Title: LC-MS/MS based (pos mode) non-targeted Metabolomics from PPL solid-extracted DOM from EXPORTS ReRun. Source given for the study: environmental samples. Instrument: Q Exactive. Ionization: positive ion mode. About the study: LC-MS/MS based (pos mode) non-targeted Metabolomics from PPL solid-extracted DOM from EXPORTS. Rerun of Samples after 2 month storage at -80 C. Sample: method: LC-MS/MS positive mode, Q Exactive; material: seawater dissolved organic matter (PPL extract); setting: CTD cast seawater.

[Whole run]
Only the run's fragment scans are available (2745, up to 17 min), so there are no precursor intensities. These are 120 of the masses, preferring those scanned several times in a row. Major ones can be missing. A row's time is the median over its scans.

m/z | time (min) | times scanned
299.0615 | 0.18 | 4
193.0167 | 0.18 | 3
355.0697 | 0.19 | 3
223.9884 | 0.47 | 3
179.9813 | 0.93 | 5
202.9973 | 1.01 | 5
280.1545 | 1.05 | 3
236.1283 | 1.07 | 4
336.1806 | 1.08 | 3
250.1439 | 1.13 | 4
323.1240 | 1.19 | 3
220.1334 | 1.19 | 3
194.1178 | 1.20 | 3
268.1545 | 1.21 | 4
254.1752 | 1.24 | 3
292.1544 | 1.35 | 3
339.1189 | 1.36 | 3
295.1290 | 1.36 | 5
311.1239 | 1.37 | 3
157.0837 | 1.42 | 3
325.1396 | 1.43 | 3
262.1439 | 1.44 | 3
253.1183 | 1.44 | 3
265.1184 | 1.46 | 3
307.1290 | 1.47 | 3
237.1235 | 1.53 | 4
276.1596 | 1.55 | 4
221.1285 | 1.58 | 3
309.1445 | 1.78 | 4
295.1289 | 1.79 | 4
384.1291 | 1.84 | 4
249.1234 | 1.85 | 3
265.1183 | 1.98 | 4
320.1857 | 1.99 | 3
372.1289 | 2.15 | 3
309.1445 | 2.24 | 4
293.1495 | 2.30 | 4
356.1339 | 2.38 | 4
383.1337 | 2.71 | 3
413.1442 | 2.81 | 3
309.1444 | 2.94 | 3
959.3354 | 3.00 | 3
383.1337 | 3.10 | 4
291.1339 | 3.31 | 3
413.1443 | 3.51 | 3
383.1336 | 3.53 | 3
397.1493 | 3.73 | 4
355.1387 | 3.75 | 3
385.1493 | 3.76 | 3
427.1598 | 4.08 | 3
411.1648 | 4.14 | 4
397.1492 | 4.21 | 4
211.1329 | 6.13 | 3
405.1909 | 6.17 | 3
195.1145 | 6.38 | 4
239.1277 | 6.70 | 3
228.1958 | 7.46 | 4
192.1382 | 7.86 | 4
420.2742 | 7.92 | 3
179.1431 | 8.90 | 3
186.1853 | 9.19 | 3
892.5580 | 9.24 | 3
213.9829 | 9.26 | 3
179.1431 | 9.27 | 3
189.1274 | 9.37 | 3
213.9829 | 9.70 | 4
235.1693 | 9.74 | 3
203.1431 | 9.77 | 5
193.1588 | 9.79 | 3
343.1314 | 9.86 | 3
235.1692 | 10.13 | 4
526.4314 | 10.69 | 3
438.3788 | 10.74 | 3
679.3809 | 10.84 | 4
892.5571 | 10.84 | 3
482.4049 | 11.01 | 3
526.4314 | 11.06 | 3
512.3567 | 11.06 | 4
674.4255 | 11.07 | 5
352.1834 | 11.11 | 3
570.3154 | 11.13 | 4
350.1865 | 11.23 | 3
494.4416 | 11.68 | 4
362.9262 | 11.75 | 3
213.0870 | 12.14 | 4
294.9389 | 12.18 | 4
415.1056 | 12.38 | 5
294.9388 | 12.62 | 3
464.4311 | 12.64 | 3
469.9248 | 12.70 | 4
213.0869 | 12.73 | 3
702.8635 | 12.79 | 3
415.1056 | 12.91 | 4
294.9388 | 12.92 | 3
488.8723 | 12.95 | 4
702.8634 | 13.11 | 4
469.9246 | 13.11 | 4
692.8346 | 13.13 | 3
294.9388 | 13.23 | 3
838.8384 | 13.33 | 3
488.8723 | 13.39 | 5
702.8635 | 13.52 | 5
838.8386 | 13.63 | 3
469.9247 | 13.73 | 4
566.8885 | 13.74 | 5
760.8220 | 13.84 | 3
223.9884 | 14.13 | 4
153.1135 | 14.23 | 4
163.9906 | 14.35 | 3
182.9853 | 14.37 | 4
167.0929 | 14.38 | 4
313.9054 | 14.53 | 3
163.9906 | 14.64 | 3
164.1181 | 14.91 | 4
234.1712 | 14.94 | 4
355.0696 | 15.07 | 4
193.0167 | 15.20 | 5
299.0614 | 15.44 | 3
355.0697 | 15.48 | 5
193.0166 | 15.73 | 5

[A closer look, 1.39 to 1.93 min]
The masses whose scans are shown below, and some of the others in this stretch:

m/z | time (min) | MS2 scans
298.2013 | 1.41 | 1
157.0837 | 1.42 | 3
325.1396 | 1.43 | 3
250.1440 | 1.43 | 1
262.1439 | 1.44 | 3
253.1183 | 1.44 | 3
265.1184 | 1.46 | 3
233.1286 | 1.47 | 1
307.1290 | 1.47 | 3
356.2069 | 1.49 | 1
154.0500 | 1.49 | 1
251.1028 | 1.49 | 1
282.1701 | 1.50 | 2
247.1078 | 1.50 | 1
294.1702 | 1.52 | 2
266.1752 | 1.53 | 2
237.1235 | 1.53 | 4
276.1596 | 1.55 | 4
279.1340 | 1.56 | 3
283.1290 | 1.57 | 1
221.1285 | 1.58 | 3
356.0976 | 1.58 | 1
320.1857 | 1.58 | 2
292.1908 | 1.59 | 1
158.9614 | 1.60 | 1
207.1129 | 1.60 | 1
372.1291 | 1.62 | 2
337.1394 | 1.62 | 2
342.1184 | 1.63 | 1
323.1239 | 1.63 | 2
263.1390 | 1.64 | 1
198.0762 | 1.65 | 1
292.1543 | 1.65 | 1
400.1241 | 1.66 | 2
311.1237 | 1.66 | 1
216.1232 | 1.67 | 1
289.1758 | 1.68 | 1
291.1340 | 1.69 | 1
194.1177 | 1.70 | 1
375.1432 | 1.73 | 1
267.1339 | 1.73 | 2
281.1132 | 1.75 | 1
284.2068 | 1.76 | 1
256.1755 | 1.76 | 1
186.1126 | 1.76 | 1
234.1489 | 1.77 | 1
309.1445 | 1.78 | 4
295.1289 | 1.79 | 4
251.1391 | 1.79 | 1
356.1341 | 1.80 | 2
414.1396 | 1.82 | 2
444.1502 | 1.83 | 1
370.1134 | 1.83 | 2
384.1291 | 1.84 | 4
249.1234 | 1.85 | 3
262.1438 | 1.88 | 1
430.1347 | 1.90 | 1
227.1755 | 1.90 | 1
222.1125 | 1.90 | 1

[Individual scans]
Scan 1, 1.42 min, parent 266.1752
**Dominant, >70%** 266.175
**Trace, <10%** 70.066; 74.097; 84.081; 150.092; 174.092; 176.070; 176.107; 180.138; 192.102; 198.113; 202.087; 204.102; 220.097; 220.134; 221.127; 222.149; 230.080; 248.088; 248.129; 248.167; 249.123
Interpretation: Mass differences fit C2H6O to 220.134, C5H8 to 198.113. Ion C15H24NO3+, likely [M+H]+ of C15H23NO3; structure open.

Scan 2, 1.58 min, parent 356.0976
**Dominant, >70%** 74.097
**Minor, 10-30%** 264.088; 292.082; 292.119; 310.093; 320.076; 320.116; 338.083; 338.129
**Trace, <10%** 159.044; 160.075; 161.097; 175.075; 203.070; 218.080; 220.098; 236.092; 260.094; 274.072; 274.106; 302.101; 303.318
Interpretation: Mass differences fit CH2O2 to 310.093, CH2O2 + H2O to 292.082. Best ion formula, uncertain: C15H18NO9+. A better scan would help confirm this. (p = 0.82)

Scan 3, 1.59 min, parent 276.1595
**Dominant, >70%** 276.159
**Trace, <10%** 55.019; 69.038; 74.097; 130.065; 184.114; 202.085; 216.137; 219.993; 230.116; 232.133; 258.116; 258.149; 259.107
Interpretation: Mass differences fit H2O to 258.149. Ion C16H22NO3+, likely [M+H]+ of C16H21NO3; structure open.

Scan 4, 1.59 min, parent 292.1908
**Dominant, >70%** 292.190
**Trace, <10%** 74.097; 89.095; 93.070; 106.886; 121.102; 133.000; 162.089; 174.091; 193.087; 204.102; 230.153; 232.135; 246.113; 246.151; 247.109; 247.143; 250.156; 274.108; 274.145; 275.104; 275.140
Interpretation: Mass differences fit C2H6O to 246.151. Ion C17H26NO3+, likely [M+H]+ of C17H25NO3; structure open.

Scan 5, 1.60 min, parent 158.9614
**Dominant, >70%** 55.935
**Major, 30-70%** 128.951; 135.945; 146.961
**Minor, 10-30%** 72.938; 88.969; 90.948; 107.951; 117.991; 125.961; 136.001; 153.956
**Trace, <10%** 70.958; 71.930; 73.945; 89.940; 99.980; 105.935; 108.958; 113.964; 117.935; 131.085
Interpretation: Reads as salt cluster ion. (p = 0.80)

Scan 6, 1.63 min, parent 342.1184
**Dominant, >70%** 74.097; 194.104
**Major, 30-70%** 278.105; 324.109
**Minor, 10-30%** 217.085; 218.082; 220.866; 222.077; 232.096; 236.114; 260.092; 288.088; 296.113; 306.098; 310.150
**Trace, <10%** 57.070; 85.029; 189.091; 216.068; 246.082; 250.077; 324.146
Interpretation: Mass differences fit H2O to 324.109, 2 H2O to 306.098, CH2O2 to 296.113, 3 H2O to 288.088. Ion C15H20NO8+, likely [M+H]+ of C15H19NO8; structure open. (p = 0.85)

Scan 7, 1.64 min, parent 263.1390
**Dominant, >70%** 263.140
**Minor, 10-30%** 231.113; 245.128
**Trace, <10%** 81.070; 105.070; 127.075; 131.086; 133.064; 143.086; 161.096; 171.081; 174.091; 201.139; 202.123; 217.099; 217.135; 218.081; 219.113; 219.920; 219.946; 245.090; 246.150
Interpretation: Mass differences fit H2O to 245.128, CH4O to 231.113, C2H7N to 218.081, CH2O2 to 217.135. The ion is C14H19N2O3+. (p = 0.98)

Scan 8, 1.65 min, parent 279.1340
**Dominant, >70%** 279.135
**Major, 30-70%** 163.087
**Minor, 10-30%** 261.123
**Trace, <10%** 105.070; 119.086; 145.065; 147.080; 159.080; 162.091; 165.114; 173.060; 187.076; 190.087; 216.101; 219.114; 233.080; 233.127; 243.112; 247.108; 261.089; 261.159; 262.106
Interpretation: Mass differences fit H2O to 261.123. Best ion formula, uncertain: C14H19N2O4+. (p = 0.76)

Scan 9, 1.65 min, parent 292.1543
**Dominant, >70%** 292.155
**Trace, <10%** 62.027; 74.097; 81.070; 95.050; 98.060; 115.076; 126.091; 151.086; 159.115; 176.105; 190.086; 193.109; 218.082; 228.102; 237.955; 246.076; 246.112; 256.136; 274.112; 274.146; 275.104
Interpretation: Mass differences fit C2H6O to 246.112. Ion C16H22NO4+, likely [M+H]+ of C16H21NO4; structure open.

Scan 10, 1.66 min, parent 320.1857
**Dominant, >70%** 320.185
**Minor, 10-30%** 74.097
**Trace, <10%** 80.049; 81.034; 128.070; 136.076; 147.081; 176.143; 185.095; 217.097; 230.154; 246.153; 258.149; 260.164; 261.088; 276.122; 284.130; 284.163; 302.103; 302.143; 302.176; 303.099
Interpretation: Mass differences fit H2O to 302.176, C2H4O2 to 260.164. Ion C18H26NO4+, likely [M+H]+ of C18H25NO4; structure open. (p = 0.72)

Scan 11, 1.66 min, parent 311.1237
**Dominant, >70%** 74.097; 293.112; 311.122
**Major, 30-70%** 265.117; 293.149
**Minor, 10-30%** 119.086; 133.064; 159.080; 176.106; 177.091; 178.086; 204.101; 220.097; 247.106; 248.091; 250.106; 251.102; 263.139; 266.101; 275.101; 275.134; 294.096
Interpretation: Mass differences fit C2H4O2 to 251.102. Small ions: 159.080 C11H11O+, 119.086 C9H11+, 74.097 C4H12N+.

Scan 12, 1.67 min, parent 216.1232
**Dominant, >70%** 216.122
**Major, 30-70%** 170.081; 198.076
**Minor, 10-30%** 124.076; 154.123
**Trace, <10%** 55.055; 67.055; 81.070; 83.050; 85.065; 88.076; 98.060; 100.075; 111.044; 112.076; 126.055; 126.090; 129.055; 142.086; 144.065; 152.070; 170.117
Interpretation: Mass differences fit C2H6O to 170.081. Small ions: 170.081 C8H12NO3+, 154.123 C9H16NO+, 129.055 C6H9O3+, 124.076 C7H10NO+, 83.050 C5H7O+.

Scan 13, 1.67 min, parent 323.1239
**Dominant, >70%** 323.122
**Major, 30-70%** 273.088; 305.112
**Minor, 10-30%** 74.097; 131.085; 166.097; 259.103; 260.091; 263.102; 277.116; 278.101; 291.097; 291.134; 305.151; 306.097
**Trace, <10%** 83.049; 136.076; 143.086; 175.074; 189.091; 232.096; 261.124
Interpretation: Small ions: 143.086 C11H11+, 136.076 C8H10NO+, 83.049 C5H7O+, 74.097 C4H12N+. Commonly read as 136.076 (tyrosine immonium), though other structures fit.

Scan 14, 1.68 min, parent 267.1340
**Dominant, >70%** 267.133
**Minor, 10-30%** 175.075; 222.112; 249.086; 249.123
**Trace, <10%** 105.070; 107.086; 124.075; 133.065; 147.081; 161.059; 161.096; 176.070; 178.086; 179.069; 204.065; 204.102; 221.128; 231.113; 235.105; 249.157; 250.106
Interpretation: Mass differences fit H2O to 249.123, 2 H2O to 231.113, CH2O2 to 221.128, C3H9NO2 to 176.070. Best ion formula, uncertain: C13H19N2O4+. (p = 0.84).
Ranked candidates for C13H18N2O4 [M+H]+:
- COc1cc(OC)nc(C2CCCCC2C(=O)O)n1, p=0.15
- other, p=0.85

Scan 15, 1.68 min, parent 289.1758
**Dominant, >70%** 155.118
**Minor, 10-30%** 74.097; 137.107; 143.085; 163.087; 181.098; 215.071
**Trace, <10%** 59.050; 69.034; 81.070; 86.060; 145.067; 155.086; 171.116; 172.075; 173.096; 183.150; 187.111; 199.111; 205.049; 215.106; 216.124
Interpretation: Small ions: 155.118 C8H15N2O+, 86.060 C4H8NO+, 81.070 C6H9+, 69.034 C4H5O+. Formula candidates: C13H25N2O5+ 0.17.

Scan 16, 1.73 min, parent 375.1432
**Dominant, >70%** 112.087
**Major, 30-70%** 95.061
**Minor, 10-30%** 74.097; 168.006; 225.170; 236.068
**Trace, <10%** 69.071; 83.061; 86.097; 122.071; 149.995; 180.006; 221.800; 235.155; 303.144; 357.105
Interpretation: Small ions: 122.071 C6H8N3+, 112.087 C5H10N3+, 95.061 C5H7N2+, 74.097 C4H12N+, 69.071 C5H9+.

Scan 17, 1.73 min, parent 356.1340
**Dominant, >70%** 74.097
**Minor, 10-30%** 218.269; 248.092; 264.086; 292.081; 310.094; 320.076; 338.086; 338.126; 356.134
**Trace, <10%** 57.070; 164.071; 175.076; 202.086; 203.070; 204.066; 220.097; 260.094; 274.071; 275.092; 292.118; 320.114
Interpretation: Mass differences fit C2H6O to 310.094. Best ion formula, uncertain: C16H22NO8+. (p = 0.86)

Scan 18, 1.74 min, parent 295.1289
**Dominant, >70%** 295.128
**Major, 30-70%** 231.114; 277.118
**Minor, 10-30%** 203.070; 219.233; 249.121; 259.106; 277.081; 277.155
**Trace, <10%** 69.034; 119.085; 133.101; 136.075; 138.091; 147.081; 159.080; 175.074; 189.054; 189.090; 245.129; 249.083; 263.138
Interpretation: Mass differences fit CH2O2 + H2O to 231.114. Small ions: 133.101 C10H13+, 119.085 C9H11+, 69.034 C4H5O+.

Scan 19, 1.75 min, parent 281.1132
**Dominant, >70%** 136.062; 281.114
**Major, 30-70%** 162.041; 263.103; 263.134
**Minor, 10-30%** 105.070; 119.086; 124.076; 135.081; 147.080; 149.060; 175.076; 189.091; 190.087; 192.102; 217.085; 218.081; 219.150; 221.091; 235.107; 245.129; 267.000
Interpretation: Mass differences fit H2O to 263.103, CH2O2 to 235.107, C2H4O2 to 221.091. Best ion formula, uncertain: C13H17N2O5+. (p = 0.59)

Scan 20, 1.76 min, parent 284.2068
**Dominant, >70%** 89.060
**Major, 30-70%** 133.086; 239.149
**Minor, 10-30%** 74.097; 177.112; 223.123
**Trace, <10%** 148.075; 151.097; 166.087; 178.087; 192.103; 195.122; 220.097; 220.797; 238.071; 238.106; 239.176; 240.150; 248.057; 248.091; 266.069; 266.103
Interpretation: Mass differences fit C2H7N to 239.149. Ion C12H30NO6+, likely [M+NH4]+ of C12H26O6; structure open. (p = 0.88). Likely class: Organooxygen compounds.
Ranked candidates for C12H26O6 [M+NH4]+:
- 3,6,9,12,15-Pentaoxaheptadecan-1-ol, CCOCCOCCOCCOCCOCCO, p=0.41
- other, p=0.59

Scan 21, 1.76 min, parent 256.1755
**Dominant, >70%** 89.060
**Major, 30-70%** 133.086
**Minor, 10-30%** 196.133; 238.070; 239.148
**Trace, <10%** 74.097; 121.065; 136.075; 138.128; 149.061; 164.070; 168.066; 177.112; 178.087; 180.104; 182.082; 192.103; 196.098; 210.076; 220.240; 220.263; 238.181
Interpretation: Mass differences fit NH3 to 239.148. Tentatively pentaethylene glycol, OCCOCCOCCOCCOCCO (C10H22O6, [M+NH4]+). (p = 0.57). Likely class: Organooxygen compounds.
Ranked candidates for C10H22O6 [M+NH4]+:
- pentaethylene glycol, OCCOCCOCCOCCOCCO, p=0.57
- other, p=0.43

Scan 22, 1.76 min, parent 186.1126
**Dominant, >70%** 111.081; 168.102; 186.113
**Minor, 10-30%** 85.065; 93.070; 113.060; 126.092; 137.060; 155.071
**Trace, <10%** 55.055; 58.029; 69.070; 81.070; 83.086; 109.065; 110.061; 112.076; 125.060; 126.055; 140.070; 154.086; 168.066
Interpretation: The ion is C9H16NO3+. (p = 1.00)

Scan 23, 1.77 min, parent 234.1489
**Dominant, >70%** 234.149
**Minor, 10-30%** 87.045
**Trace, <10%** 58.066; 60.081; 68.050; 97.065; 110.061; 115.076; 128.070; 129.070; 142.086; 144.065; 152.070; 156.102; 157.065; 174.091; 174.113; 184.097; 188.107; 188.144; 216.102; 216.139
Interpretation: The ion is C14H20NO2+. (p = 0.95)

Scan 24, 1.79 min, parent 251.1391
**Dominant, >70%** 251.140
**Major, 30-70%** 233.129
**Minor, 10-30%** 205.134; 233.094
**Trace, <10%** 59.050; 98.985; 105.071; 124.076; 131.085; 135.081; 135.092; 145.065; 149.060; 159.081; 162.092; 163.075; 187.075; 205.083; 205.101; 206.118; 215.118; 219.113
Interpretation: The ion is C13H19N2O3+. (p = 0.99)

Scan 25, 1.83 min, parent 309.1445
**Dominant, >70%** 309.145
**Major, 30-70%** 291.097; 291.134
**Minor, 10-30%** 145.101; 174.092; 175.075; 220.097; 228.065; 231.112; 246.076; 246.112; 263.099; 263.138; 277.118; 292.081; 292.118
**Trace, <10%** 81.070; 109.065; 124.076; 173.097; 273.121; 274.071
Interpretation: Mass differences fit NH3 to 292.118, H2O to 291.134, CH4O to 277.118. The ion is C15H21N2O5+. A better scan would help confirm this. (p = 0.95)

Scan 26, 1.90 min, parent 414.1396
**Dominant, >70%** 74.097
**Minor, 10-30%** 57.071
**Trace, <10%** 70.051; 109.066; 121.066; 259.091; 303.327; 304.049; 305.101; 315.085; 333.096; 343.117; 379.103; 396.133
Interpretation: Small ions: 74.097 C4H12N+. Formula candidates: C22H25ClN3OS+ 0.16.

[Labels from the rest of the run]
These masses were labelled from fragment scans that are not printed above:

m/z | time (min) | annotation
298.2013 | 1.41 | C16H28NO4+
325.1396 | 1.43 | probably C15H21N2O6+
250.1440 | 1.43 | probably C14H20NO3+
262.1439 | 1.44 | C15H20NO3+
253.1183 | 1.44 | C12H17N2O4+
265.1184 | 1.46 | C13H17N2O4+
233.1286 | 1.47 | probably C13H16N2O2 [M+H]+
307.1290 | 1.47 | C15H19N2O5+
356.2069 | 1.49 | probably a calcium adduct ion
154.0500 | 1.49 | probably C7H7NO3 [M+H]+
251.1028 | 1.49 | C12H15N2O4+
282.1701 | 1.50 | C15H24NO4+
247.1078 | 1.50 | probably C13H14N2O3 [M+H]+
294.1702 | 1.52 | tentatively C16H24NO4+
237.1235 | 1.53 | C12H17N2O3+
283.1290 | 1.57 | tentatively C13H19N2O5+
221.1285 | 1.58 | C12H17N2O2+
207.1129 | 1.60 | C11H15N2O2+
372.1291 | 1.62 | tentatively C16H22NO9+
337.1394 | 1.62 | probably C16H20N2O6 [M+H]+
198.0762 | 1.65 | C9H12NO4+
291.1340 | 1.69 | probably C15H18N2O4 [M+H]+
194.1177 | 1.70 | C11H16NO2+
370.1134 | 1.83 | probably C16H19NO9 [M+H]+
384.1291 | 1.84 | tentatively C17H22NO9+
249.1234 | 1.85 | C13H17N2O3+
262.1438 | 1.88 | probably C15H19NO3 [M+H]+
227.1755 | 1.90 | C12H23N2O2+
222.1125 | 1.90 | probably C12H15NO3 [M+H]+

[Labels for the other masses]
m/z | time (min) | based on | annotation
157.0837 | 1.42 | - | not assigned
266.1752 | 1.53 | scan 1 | probably C15H23NO3 [M+H]+
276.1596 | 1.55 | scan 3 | probably C16H21NO3 [M+H]+
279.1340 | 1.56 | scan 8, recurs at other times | tentatively C14H19N2O4+ (perhaps background, or a peak's tail)
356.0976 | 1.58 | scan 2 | tentatively C15H18NO9+
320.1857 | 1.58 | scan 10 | probably C18H25NO4 [M+H]+
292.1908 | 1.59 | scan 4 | probably C17H25NO3 [M+H]+
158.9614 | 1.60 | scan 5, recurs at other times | probably a salt cluster ion (perhaps background, or a peak's tail)
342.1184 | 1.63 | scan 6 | probably C15H19NO8 [M+H]+
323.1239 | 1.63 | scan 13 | not assigned
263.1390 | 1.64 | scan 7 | C14H19N2O3+
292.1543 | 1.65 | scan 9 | probably C16H21NO4 [M+H]+
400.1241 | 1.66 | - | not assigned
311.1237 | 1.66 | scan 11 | not assigned
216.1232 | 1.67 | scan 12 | not assigned
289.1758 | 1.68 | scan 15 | not assigned
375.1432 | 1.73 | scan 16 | not assigned
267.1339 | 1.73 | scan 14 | tentatively C13H19N2O4+
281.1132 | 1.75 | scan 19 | tentatively C13H17N2O5+
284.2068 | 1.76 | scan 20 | probably C12H26O6 [M+NH4]+, in a PEG-type series, so probably a contaminant
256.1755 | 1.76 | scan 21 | tentatively pentaethylene glycol, C10H22O6 [M+NH4]+, usually a lab contaminant
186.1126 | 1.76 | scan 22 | C9H16NO3+
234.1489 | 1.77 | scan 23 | C14H20NO2+
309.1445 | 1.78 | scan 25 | probably C15H21N2O5+
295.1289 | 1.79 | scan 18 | not assigned
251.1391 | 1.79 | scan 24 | C13H19N2O3+
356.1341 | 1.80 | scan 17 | tentatively C16H22NO8+
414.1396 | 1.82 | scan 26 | not assigned
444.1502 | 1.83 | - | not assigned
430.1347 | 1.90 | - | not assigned